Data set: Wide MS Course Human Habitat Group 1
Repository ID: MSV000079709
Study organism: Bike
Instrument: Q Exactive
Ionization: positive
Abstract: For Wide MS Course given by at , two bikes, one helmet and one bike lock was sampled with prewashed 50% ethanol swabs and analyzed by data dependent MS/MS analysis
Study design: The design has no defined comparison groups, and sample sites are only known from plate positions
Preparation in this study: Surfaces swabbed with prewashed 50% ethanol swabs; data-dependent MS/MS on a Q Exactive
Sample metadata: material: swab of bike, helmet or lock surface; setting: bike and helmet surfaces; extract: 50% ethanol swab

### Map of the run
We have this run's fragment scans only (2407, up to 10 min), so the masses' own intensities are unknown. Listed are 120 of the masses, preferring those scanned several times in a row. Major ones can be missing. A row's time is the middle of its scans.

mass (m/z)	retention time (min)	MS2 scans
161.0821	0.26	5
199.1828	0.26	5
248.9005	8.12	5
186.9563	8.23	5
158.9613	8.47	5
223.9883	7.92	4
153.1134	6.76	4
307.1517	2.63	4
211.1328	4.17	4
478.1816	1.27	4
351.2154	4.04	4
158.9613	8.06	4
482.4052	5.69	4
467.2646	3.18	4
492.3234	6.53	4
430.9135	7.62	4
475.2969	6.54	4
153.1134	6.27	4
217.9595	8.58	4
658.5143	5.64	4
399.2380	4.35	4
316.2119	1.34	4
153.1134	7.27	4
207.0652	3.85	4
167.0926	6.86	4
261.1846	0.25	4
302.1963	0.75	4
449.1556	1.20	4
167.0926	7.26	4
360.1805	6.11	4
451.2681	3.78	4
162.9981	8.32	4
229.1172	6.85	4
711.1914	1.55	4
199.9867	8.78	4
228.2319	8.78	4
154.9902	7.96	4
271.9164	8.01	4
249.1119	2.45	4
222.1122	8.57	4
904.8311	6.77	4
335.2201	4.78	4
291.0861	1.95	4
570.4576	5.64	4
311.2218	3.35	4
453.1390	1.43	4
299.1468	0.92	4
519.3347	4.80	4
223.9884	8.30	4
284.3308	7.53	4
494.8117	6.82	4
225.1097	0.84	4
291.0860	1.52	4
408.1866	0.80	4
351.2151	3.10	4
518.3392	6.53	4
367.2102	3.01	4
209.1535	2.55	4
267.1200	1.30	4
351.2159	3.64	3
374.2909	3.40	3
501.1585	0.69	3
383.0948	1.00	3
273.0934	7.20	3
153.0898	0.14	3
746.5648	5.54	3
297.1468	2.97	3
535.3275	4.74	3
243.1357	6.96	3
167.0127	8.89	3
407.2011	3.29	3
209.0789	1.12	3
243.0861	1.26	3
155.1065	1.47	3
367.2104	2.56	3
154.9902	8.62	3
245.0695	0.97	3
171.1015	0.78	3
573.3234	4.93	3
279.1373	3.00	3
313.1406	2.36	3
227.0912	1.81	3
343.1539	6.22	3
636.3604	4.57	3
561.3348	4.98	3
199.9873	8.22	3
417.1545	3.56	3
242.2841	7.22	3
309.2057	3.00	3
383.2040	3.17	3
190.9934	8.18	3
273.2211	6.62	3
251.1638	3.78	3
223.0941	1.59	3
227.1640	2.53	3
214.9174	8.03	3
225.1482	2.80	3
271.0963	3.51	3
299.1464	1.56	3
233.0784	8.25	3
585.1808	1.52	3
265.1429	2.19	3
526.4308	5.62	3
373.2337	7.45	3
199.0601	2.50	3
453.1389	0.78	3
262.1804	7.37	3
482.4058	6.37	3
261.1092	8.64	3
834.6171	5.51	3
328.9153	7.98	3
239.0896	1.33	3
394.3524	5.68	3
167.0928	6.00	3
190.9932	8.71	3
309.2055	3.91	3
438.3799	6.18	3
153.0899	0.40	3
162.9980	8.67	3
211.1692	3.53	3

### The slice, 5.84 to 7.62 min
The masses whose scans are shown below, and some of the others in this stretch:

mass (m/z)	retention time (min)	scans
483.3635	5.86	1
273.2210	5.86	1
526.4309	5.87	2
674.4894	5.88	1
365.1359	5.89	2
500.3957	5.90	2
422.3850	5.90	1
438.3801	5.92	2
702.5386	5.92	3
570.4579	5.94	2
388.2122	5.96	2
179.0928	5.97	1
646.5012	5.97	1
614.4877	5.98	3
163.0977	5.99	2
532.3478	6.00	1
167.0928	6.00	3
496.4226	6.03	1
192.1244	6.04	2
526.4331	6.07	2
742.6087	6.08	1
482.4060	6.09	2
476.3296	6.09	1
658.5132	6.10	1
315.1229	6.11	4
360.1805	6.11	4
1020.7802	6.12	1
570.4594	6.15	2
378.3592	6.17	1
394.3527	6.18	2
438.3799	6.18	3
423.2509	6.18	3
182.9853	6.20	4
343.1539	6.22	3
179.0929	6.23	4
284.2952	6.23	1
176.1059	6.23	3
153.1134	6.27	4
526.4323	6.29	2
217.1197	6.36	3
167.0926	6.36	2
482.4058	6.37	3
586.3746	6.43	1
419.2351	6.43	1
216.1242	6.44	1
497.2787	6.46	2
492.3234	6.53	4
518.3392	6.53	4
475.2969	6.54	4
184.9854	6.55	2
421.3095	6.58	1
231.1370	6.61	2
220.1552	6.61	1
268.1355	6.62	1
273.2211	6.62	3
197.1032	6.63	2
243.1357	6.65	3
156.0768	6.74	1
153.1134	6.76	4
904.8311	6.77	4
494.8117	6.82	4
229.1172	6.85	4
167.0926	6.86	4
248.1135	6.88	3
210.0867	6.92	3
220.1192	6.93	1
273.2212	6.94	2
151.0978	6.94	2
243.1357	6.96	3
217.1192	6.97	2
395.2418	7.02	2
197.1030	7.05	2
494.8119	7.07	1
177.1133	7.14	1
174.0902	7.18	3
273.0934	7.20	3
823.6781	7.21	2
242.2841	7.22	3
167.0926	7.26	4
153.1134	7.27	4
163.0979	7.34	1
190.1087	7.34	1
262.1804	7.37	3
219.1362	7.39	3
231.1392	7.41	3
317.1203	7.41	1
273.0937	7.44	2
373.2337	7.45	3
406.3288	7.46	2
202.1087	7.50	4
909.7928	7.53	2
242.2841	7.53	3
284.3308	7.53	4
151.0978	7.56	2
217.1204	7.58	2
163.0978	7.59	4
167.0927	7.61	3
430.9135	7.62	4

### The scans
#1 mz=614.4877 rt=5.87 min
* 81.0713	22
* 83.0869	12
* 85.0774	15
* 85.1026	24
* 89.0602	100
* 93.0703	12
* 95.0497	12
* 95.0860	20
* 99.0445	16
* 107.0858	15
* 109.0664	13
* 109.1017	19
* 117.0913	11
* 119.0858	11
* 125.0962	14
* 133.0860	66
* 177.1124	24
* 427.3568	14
Fragments with one fitting formula: 119.0858 C9H11+, 117.0913 C6H13O2+, 109.1017 C8H13+, 107.0858 C8H11+, 99.0445 C5H7O2+, 95.0860 C7H11+, 95.0497 C6H7O+, 93.0703 C7H9+, 89.0602 C4H9O2+. Possible markers: 89.0602 (polyethylene glycol unit). Formula: undetermined. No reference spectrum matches.

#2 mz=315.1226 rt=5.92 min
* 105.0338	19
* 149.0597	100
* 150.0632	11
Likely Diethylene glycol dibenzoate, O=C(OCCOCCOC(=O)c1ccccc1)c1ccccc1 or a close isomer (C18H18O5, [M+H]+).
Candidates for C18H18O5 [M+H]+, with the chance of each:
  Diethylene glycol dibenzoate, O=C(OCCOCCOC(=O)c1ccccc1)c1ccccc1: 0.42
  other: 0.58
Annotated peaks:
  105.0338 = C7H5O+
  149.0597 = C9H9O2+

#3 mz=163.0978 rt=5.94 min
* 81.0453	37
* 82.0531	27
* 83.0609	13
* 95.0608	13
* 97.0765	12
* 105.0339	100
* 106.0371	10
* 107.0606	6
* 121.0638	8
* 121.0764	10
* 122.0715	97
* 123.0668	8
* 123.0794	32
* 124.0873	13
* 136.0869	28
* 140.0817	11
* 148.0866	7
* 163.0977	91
The ion is C8H11N4+.
Annotated peaks:
  81.0453 = C4H5N2+
  83.0609 = C4H7N2+
  95.0608 = C5H7N2+
  97.0765 = C5H9N2+
  107.0606 = C6H7N2+
  121.0764 = C7H9N2+
  122.0715 = C6H8N3+
  124.0873 = C6H10N3+
  136.0869 = C7H10N3+
  163.0977 = precursor

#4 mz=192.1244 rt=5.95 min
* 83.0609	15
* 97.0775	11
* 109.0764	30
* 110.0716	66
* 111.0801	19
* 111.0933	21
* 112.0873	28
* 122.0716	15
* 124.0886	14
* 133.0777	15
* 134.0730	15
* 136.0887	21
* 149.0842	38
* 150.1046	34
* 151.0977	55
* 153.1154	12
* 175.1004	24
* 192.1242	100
The ion is C9H14N5+. Another ion of the same compound would help confirm this.

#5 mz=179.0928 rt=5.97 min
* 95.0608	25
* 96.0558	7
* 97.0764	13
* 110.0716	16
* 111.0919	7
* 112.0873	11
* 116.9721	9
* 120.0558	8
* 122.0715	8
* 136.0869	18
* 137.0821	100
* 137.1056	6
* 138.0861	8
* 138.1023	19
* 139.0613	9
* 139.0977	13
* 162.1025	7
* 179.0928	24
C8H11N4O+; most likely C8H10N4O as [M+H]+. No structure assigned.
Annotated peaks:
  95.0608 = C5H7N2+
  96.0558 = C4H6N3+
  97.0764 = C5H9N2+
  110.0716 = C5H8N3+
  111.0919 = C6H11N2+
  112.0873 = C5H10N3+
  120.0558 = C6H6N3+
  122.0715 = C6H8N3+
  136.0869 = C7H10N3+
  137.0821 = C6H9N4+
  139.0613 = C5H7N4O+
  179.0928 = precursor

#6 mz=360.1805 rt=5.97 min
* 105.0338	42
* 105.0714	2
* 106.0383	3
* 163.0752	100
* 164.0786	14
[M+NH4]+ of C20H22O5; best candidate, uncertain: Di(propylene glycol) dibenzoate, CC(COCC(C)OC(=O)c1ccccc1)OC(=O)c1ccccc1. Likely class: Benzene and substituted derivatives.
Candidates for C20H22O5 [M+NH4]+, with the chance of each:
  Di(propylene glycol) dibenzoate, CC(COCC(C)OC(=O)c1ccccc1)OC(=O)c1ccccc1: 0.63
  2-(2-benzoyloxypropoxy)propyl benzoate, CC(COC(=O)c1ccccc1)OCC(C)OC(=O)c1ccccc1: 0.14
  2-(1-benzoyloxypropan-2-yloxy)propyl benzoate, CC(COC(=O)c1ccccc1)OC(C)COC(=O)c1ccccc1: 0.06
  3-(3-benzoyloxypropoxy)propyl benzoate, O=C(OCCCOCCCOC(=O)c1ccccc1)c1ccccc1: 0.04
  other: 0.13
Annotated peaks:
  105.0338 = C7H5O+
  163.0752 = C10H11O2+

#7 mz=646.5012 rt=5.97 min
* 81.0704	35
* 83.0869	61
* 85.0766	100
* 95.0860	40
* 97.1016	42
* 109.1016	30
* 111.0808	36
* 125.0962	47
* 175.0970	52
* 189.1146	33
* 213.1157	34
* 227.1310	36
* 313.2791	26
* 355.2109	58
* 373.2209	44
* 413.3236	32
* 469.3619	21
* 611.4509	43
Fragments with one fitting formula: 111.0808 C7H11O+, 109.1016 C8H13+, 97.1016 C7H13+, 95.0860 C7H11+, 85.0766 C4H9N2+, 81.0704 C6H9+. Formula: undetermined. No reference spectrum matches.

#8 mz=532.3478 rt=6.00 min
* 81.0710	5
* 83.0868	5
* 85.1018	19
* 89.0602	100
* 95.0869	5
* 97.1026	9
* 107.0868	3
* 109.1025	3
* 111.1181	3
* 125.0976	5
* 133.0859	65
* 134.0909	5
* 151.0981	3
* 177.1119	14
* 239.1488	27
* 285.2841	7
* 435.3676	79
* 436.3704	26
Fragments with one fitting formula: 89.0602 C4H9O2+, 85.1018 C6H13+. Possible markers: 89.0602 (polyethylene glycol unit). Formula: undetermined. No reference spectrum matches.

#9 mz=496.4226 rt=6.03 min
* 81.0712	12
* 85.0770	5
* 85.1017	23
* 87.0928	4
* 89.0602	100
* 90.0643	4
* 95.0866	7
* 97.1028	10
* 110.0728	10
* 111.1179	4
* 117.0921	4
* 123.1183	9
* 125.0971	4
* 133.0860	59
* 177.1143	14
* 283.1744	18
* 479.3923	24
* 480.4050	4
Ion formula probably C26H58NO7+. A better scan would help confirm this.
Candidates for C26H54O7 [M+NH4]+, with the chance of each:
  3,6,9,12,15,18-Hexaoxadotriacontan-1-ol, CCCCCCCCCCCCCCOCCOCCOCCOCCOCCOCCO: 0.22
  CCCCCCCCCCCCC(C)OCCOCCOCCOCCOCCOCCO (in silico): 0.04
  other: 0.74
Annotated peaks:
  85.1017 = C6H13+
  283.1744 = C12H27O7+
  479.3923 = C26H55O7+

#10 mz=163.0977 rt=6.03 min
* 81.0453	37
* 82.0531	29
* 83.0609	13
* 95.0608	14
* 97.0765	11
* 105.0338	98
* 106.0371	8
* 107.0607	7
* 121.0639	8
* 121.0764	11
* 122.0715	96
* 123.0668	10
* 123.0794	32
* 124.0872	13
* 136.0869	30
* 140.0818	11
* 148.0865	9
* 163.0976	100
The ion is C8H11N4+.
Annotated peaks:
  81.0453 = C4H5N2+
  83.0609 = C4H7N2+
  95.0608 = C5H7N2+
  97.0765 = C5H9N2+
  107.0607 = C6H7N2+
  121.0764 = C7H9N2+
  122.0715 = C6H8N3+
  124.0872 = C6H10N3+
  136.0869 = C7H10N3+
  163.0976 = precursor

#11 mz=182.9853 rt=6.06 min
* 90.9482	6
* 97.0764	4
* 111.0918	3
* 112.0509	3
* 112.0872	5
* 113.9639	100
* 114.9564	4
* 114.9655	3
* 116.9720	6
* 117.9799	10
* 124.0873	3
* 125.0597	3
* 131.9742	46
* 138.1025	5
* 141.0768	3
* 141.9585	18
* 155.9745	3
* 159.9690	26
Likely inorganic or metal-containing ion.

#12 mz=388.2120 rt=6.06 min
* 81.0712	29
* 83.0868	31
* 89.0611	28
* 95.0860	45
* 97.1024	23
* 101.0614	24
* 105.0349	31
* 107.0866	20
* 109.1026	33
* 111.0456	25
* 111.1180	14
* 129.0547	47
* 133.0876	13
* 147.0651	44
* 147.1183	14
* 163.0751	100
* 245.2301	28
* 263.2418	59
Ion formula probably C22H30NO5+. A better scan would help confirm this.

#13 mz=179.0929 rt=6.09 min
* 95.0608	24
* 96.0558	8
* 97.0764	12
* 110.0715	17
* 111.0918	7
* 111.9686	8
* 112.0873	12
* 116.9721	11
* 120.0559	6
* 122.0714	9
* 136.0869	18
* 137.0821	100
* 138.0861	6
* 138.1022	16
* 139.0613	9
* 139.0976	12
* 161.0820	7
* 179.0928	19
C8H11N4O+; most likely C8H10N4O as [M+H]+. No structure assigned.
Annotated peaks:
  95.0608 = C5H7N2+
  96.0558 = C4H6N3+
  97.0764 = C5H9N2+
  110.0715 = C5H8N3+
  111.0918 = C6H11N2+
  112.0873 = C5H10N3+
  120.0559 = C6H6N3+
  122.0714 = C6H8N3+
  136.0869 = C7H10N3+
  137.0821 = C6H9N4+
  139.0613 = C5H7N4O+
  161.0820 = C8H9N4+
  179.0928 = precursor

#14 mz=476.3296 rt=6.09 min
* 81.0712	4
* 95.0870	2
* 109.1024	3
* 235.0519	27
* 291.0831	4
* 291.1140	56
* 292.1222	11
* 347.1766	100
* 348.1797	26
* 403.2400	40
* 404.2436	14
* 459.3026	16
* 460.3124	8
[M+NH4]+ of C28H43O3P; best candidate, uncertain: bis(2,4-ditert-butylphenyl) hydrogen phosphite, CC(C)(C)c1ccc(OP(O)Oc2ccc(C(C)(C)C)cc2C(C)(C)C)c(C(C)(C)C)c1. Likely class: Benzene and substituted derivatives.
Candidates for C28H43O3P [M+NH4]+, with the chance of each:
  bis(2,4-ditert-butylphenyl) hydrogen phosphite, CC(C)(C)c1ccc(OP(O)Oc2ccc(C(C)(C)C)cc2C(C)(C)C)c(C(C)(C)C)c1: 0.58
  other: 0.42
Annotated peaks:
  235.0519 = C12H12O3P+
  291.1140 = C16H20O3P+
  292.1222 = C16H21O3P+•
  347.1766 = C20H28O3P+
  403.2400 = C24H36O3P+
  459.3026 = C28H44O3P+

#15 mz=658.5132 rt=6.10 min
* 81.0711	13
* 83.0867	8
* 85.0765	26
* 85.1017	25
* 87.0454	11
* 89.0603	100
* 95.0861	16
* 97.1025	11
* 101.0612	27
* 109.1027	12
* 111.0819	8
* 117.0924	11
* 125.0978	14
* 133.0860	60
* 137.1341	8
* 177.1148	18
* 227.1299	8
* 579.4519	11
Fragments with one fitting formula: 95.0861 C7H11+, 89.0603 C4H9O2+, 85.1017 C6H13+, 85.0765 C4H9N2+. Possible markers: 89.0603 (polyethylene glycol unit). Formula: undetermined. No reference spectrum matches.

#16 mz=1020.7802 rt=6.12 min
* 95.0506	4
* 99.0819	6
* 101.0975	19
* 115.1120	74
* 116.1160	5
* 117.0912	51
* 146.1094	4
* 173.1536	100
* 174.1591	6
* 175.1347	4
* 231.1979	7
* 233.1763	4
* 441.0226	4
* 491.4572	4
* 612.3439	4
Ion formula probably C52H110NO17+.
Candidates for C52H106O17 [M+NH4]+, with the chance of each:
  CCCCOCC(C)OCC(C)OCC(C)OCC(C)OCC(C)OCC(C)OCC(C)OCC(C)OCC(C)OCC(C)OCC(C)OCC(C)OCC(C)OCC(C)OCC(C)OCC(C)O: 0.48
  other: 0.52
Annotated peaks:
  115.1120 = C7H15O+
  117.0912 = C6H13O2+
  173.1536 = C10H21O2+

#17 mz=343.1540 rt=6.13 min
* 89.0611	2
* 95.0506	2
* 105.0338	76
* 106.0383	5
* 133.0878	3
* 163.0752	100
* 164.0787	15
[M+H]+ of C20H22O5; best candidate, uncertain: Di(propylene glycol) dibenzoate, CC(COCC(C)OC(=O)c1ccccc1)OC(=O)c1ccccc1. Likely class: Benzene and substituted derivatives.
Candidates for C20H22O5 [M+H]+, with the chance of each:
  Di(propylene glycol) dibenzoate, CC(COCC(C)OC(=O)c1ccccc1)OC(=O)c1ccccc1: 0.61
  2-(2-benzoyloxypropoxy)propyl benzoate, CC(COC(=O)c1ccccc1)OCC(C)OC(=O)c1ccccc1: 0.11
  3-(3-benzoyloxypropoxy)propyl benzoate, O=C(OCCCOCCCOC(=O)c1ccccc1)c1ccccc1: 0.10
  2-(1-benzoyloxypropan-2-yloxy)propyl benzoate, CC(COC(=O)c1ccccc1)OC(C)COC(=O)c1ccccc1: 0.09
  other: 0.09
Annotated peaks:
  105.0338 = C7H5O+
  163.0752 = C10H11O2+

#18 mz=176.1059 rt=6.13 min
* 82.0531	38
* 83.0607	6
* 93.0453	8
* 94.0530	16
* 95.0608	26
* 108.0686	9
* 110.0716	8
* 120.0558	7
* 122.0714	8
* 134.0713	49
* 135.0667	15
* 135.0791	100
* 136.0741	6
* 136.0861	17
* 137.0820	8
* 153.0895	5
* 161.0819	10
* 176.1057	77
Ion formula probably C11H14NO+. The call may need more than this one scan.

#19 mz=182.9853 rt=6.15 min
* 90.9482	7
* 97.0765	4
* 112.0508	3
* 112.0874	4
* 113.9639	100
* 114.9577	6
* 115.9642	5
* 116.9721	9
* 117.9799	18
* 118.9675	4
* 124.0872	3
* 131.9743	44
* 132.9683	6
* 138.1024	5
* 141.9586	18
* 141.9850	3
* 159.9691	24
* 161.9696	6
Likely inorganic or metal-containing ion.

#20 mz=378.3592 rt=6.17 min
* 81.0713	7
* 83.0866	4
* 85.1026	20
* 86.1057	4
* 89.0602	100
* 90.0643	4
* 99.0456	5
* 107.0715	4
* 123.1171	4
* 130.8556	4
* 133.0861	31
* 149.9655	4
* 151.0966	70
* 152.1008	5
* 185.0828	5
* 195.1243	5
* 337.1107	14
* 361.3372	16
Fragments with one fitting formula: 151.0966 C6H15O4+, 89.0602 C4H9O2+. Possible markers: 89.0602 (polyethylene glycol unit). Formula: undetermined. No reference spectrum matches.

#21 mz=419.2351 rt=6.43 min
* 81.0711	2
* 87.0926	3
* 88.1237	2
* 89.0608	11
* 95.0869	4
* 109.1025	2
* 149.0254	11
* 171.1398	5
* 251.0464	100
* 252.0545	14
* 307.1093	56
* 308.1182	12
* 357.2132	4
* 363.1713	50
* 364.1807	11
Ion formula probably C24H36O4P+.
Annotated peaks:
  251.0464 = C12H12O4P+
  252.0545 = C12H13O4P+•
  307.1093 = C16H20O4P+
  308.1182 = C16H21O4P+•
  363.1713 = C20H28O4P+
  364.1807 = C20H29O4P+•

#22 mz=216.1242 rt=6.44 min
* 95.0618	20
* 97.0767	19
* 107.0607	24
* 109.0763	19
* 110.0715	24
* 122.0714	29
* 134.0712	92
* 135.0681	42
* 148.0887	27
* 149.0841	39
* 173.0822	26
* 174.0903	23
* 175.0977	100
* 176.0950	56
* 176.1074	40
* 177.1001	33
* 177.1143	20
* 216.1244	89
The ion is C11H14N5+. A better scan would help confirm this.

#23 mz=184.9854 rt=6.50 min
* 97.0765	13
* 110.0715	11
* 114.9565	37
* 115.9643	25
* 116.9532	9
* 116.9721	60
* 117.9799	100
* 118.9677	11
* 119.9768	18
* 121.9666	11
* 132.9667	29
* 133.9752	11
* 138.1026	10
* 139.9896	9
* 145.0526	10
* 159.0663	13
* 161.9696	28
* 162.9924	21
Likely inorganic or metal-containing ion.

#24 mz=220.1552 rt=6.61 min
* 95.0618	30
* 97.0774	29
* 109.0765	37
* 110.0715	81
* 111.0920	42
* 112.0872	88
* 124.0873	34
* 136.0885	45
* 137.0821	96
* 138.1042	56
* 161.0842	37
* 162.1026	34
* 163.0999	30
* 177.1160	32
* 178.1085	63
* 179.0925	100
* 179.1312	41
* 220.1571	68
Precursor loses C3H6 to 178.1085. Fragments with one fitting formula: 162.1026 C9H12N3+, 137.0821 C6H9N4+, 111.0920 C6H11N2+, 109.0765 C6H9N2+. Formula: undetermined. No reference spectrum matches.

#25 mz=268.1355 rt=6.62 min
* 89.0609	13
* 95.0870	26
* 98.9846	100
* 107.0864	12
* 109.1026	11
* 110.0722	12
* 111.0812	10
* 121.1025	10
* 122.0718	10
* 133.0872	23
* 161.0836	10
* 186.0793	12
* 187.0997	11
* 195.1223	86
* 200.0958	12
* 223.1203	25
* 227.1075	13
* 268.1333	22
Fragments with one fitting formula: 111.0812 C7H11O+. Formula: undetermined. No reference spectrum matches.

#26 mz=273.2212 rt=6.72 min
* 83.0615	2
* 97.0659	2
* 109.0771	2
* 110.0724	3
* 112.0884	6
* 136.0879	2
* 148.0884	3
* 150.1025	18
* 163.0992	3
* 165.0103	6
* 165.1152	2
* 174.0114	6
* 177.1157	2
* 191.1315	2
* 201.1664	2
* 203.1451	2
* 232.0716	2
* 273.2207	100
Ion formula probably C19H29O+. A better scan would help confirm this.

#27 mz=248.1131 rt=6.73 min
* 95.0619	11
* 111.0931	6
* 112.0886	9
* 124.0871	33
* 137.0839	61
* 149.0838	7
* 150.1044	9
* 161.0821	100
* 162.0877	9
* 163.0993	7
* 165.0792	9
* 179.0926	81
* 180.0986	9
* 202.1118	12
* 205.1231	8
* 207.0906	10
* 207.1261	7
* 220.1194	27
Ion formula probably C11H14N5O2+.
Annotated peaks:
  124.0871 = C6H10N3+
  137.0839 = C8H11NO+•
  161.0821 = C8H9N4+
  179.0926 = C8H11N4O+
  220.1194 = C10H14N5O+

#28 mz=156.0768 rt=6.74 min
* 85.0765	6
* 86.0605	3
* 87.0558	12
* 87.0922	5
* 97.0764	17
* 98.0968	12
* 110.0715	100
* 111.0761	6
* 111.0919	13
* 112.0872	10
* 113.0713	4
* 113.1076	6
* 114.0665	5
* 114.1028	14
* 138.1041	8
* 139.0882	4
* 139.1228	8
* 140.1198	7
[M+H]+ of C6H9N3O2; best candidate, uncertain: histidine, NC(Cc1c[nH]cn1)C(=O)O.
Candidates for C6H9N3O2 [M+H]+, with the chance of each:
  histidine, NC(Cc1c[nH]cn1)C(=O)O: 0.61
  other: 0.39
Annotated peaks:
  85.0765 = C4H9N2+
  87.0558 = C3H7N2O+
  97.0764 = C5H9N2+
  110.0715 = C5H8N3+
  112.0872 = C5H10N3+
  114.0665 = C4H8N3O+

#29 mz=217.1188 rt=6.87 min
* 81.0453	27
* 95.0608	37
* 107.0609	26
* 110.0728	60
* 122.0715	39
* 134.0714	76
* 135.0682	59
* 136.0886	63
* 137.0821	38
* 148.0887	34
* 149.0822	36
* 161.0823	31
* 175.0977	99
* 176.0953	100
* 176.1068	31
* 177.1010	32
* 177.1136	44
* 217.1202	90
Ion formula probably C10H13N6+. A better scan would help confirm this.

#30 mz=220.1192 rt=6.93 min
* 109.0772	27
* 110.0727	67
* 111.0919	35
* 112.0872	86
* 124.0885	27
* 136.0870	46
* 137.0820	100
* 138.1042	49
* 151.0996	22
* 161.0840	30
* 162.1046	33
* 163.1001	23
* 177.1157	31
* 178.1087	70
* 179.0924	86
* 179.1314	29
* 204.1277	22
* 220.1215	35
Ion formula probably C10H14N5O+.
Annotated peaks:
  111.0919 = C6H11N2+
  112.0872 = C5H10N3+
  136.0870 = C7H10N3+
  137.0820 = C6H9N4+
  178.1087 = C8H12N5+
  179.0924 = C8H11N4O+
  220.1215 = precursor

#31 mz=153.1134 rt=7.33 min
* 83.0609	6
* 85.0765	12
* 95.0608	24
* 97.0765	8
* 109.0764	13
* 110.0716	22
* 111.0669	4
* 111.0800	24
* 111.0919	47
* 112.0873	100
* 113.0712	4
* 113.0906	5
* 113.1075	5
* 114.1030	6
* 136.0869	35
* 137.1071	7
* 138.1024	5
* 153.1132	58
The ion is C7H13N4+.
Annotated peaks:
  83.0609 = C4H7N2+
  85.0765 = C4H9N2+
  95.0608 = C5H7N2+
  97.0765 = C5H9N2+
  109.0764 = C6H9N2+
  110.0716 = C5H8N3+
  111.0919 = C6H11N2+
  112.0873 = C5H10N3+
  113.1075 = C6H13N2+
  114.1030 = C5H12N3+
  136.0869 = C7H10N3+
  153.1132 = precursor

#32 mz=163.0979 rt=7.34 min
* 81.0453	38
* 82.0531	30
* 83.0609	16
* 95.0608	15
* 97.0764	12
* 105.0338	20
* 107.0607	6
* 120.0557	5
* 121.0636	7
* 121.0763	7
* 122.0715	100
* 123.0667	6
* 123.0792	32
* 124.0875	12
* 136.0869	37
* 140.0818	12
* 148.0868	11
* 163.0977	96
The ion is C8H11N4+.
Annotated peaks:
  81.0453 = C4H5N2+
  83.0609 = C4H7N2+
  95.0608 = C5H7N2+
  97.0764 = C5H9N2+
  107.0607 = C6H7N2+
  120.0557 = C6H6N3+
  121.0763 = C7H9N2+
  122.0715 = C6H8N3+
  124.0875 = C6H10N3+
  136.0869 = C7H10N3+
  163.0977 = precursor

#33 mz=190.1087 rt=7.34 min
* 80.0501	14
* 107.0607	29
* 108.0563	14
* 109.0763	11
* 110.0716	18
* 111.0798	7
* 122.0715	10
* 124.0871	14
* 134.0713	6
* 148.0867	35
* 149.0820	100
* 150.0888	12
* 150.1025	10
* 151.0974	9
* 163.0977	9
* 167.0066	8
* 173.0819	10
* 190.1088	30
The ion is C9H12N5+.
Annotated peaks:
  80.0501 = C5H6N+
  107.0607 = C6H7N2+
  108.0563 = C5H6N3+
  109.0763 = C6H9N2+
  110.0716 = C5H8N3+
  122.0715 = C6H8N3+
  124.0871 = C6H10N3+
  134.0713 = C7H8N3+
  148.0867 = C8H10N3+
  149.0820 = C7H9N4+
  150.1025 = C8H12N3+
  151.0974 = C7H11N4+
  163.0977 = C8H11N4+
  173.0819 = C9H9N4+
  190.1088 = precursor

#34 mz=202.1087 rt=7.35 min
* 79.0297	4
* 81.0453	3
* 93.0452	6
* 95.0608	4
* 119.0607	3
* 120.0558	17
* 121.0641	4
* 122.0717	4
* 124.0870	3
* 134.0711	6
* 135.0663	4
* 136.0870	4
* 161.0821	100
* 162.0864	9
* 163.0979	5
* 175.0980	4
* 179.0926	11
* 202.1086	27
The ion is C10H12N5+.
Annotated peaks:
  79.0297 = C4H3N2+
  93.0452 = C5H5N2+
  120.0558 = C6H6N3+
  134.0711 = C7H8N3+
  136.0870 = C7H10N3+
  161.0821 = C8H9N4+
  163.0979 = C8H11N4+
  175.0980 = C9H11N4+
  202.1086 = precursor

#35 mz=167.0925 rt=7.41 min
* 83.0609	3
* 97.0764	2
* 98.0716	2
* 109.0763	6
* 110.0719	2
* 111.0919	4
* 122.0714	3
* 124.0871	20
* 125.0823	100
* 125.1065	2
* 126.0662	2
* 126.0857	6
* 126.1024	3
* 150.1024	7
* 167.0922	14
C7H11N4O+; most likely C7H10N4O as [M+H]+. No structure assigned. Likely class: Organonitrogen compounds.
Candidates for C7H10N4O [M+H]+, with the chance of each:
  CC(=O)Nc1nc(C)nc(C)n1 (in silico): 0.06
  CC(=O)Nc1nnc(C)c(C)n1 (in silico): 0.05
  N-[6-(methylamino)pyrimidin-4-yl]acetamide, CNc1cc(NC(C)=O)ncn1: 0.04
  other: 0.85
Annotated peaks:
  109.0763 = C6H9N2+
  111.0919 = C6H11N2+
  124.0871 = C6H10N3+
  125.0823 = C5H9N4+
  167.0922 = precursor

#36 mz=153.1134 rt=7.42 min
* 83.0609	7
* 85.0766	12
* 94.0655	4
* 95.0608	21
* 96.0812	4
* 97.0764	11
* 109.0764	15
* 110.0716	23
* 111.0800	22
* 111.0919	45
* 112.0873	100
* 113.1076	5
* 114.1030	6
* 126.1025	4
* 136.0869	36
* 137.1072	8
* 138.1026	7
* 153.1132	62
The ion is C7H13N4+.
Annotated peaks:
  83.0609 = C4H7N2+
  85.0766 = C4H9N2+
  95.0608 = C5H7N2+
  96.0812 = C6H10N+
  97.0764 = C5H9N2+
  109.0764 = C6H9N2+
  110.0716 = C5H8N3+
  111.0919 = C6H11N2+
  112.0873 = C5H10N3+
  113.1076 = C6H13N2+
  114.1030 = C5H12N3+
  126.1025 = C6H12N3+
  136.0869 = C7H10N3+
  153.1132 = precursor

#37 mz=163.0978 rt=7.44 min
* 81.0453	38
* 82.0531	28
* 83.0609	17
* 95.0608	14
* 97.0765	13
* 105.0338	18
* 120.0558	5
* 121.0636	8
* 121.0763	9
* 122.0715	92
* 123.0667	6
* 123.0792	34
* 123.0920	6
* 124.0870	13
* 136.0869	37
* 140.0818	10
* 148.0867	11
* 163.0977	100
The ion is C8H11N4+.
Annotated peaks:
  81.0453 = C4H5N2+
  83.0609 = C4H7N2+
  95.0608 = C5H7N2+
  97.0765 = C5H9N2+
  120.0558 = C6H6N3+
  121.0763 = C7H9N2+
  122.0715 = C6H8N3+
  124.0870 = C6H10N3+
  136.0869 = C7H10N3+
  163.0977 = precursor

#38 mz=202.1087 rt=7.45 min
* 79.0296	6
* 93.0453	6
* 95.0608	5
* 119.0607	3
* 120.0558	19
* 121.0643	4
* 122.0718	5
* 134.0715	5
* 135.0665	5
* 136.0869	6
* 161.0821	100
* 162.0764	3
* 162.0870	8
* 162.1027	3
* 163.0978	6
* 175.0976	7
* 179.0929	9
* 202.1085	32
The ion is C10H12N5+.
Annotated peaks:
  79.0296 = C4H3N2+
  93.0453 = C5H5N2+
  95.0608 = C5H7N2+
  120.0558 = C6H6N3+
  122.0718 = C6H8N3+
  134.0715 = C7H8N3+
  136.0869 = C7H10N3+
  161.0821 = C8H9N4+
  163.0978 = C8H11N4+
  175.0976 = C9H11N4+
  202.1085 = precursor

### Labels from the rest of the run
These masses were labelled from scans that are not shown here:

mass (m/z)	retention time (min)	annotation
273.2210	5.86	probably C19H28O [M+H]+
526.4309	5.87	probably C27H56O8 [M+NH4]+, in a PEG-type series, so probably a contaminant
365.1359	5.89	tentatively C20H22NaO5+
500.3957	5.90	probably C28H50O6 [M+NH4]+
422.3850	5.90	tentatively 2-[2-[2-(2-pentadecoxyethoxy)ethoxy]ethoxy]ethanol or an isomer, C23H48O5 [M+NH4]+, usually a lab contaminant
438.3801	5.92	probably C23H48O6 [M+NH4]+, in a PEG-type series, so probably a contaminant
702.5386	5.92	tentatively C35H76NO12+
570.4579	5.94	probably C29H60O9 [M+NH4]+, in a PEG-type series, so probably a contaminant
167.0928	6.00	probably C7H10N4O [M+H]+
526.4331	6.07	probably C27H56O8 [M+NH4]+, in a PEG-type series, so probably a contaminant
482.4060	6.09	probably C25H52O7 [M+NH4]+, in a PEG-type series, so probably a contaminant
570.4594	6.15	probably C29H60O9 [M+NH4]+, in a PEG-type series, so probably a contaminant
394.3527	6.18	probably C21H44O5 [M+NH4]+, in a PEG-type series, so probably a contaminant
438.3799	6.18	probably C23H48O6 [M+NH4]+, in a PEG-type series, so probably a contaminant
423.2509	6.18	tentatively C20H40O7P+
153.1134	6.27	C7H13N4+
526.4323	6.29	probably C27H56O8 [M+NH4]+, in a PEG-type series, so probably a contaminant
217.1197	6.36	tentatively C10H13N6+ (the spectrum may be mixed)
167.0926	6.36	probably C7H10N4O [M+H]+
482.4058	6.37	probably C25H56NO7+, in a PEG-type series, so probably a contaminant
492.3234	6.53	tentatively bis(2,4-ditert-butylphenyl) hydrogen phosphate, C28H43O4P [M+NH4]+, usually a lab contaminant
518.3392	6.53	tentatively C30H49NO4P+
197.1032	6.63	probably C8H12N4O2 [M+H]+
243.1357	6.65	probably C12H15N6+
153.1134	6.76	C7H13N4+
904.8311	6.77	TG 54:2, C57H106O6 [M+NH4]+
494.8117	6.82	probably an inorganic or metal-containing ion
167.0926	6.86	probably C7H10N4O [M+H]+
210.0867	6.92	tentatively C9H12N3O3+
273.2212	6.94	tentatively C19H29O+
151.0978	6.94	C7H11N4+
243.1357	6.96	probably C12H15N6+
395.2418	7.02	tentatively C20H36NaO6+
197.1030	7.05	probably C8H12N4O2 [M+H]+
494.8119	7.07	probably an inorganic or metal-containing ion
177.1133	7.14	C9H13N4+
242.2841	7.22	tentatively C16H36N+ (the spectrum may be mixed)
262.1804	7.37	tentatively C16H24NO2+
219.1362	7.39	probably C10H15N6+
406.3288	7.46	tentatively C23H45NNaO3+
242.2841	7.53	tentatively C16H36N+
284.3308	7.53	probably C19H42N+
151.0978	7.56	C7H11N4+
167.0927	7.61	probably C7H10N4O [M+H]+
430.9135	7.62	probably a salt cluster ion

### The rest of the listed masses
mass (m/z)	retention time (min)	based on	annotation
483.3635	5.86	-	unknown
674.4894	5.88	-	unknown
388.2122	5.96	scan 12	tentatively C22H30NO5+
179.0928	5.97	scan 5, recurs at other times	probably C8H10N4O [M+H]+ (perhaps background, or a peak's tail)
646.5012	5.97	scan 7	unknown
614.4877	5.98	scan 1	unknown
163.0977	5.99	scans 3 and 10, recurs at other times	C8H11N4+ (perhaps background, or a peak's tail)
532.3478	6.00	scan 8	unknown
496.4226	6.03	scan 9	tentatively C26H58NO7+, in a PEG-type series, so probably a contaminant
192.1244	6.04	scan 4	probably C9H14N5+
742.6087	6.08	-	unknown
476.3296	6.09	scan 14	tentatively bis(2,4-ditert-butylphenyl) hydrogen phosphite, C28H43O3P [M+NH4]+, usually a lab contaminant
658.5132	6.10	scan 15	unknown
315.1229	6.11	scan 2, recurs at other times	likely Diethylene glycol dibenzoate or an isomer, C18H18O5 [M+H]+, usually a lab contaminant (perhaps background, or a peak's tail)
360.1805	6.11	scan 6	tentatively Di(propylene glycol) dibenzoate, C20H22O5 [M+NH4]+, usually a lab contaminant
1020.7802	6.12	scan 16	tentatively C52H110NO17+
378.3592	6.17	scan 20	unknown
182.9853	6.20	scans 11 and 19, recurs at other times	probably an inorganic or metal-containing ion (perhaps background, or a peak's tail)
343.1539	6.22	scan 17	tentatively Di(propylene glycol) dibenzoate, C20H22O5 [M+H]+, usually a lab contaminant
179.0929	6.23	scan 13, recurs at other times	probably C8H10N4O [M+H]+ (perhaps background, or a peak's tail)
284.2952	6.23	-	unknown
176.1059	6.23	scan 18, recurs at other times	tentatively C11H14NO+ (perhaps background, or a peak's tail)
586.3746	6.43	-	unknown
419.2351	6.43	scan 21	tentatively C24H36O4P+
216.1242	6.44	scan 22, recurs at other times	probably C11H14N5+ (perhaps background, or a peak's tail)
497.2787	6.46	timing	probably [M+Na]+ of the molecule that gives 492.3234 (C28H43O4P), usually a lab contaminant
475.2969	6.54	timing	probably [M+H]+ of the molecule that gives 492.3234 (C28H43O4P), usually a lab contaminant
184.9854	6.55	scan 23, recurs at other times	probably an inorganic or metal-containing ion (perhaps background, or a peak's tail)
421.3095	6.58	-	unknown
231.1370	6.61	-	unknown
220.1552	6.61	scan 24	unknown
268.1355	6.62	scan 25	unknown
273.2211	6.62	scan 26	tentatively C19H29O+
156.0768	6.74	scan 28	tentatively histidine, C6H9N3O2 [M+H]+
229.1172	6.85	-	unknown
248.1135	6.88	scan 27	tentatively C11H14N5O2+
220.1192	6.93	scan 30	tentatively C10H14N5O+
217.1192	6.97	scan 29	tentatively C10H13N6+
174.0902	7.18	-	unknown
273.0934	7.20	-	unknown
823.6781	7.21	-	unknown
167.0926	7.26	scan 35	probably C7H10N4O [M+H]+
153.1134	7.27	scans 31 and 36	C7H13N4+
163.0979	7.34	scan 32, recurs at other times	C8H11N4+ (perhaps background, or a peak's tail)
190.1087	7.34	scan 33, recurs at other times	C9H12N5+ (perhaps background, or a peak's tail)
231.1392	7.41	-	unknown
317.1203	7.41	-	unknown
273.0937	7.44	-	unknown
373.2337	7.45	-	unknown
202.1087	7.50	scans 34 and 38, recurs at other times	C10H12N5+ (perhaps background, or a peak's tail)
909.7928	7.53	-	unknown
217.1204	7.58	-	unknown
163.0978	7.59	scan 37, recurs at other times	C8H11N4+ (perhaps background, or a peak's tail)

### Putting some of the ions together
- At 6.53 min, 3 masses probably come from one molecule, tentatively bis(2,4-ditert-butylphenyl) hydrogen phosphate (C28H43O4P), usually a lab contaminant: 492.3234 [M+NH4]+, 475.2969 [M+H]+ and 497.2787 [M+Na]+.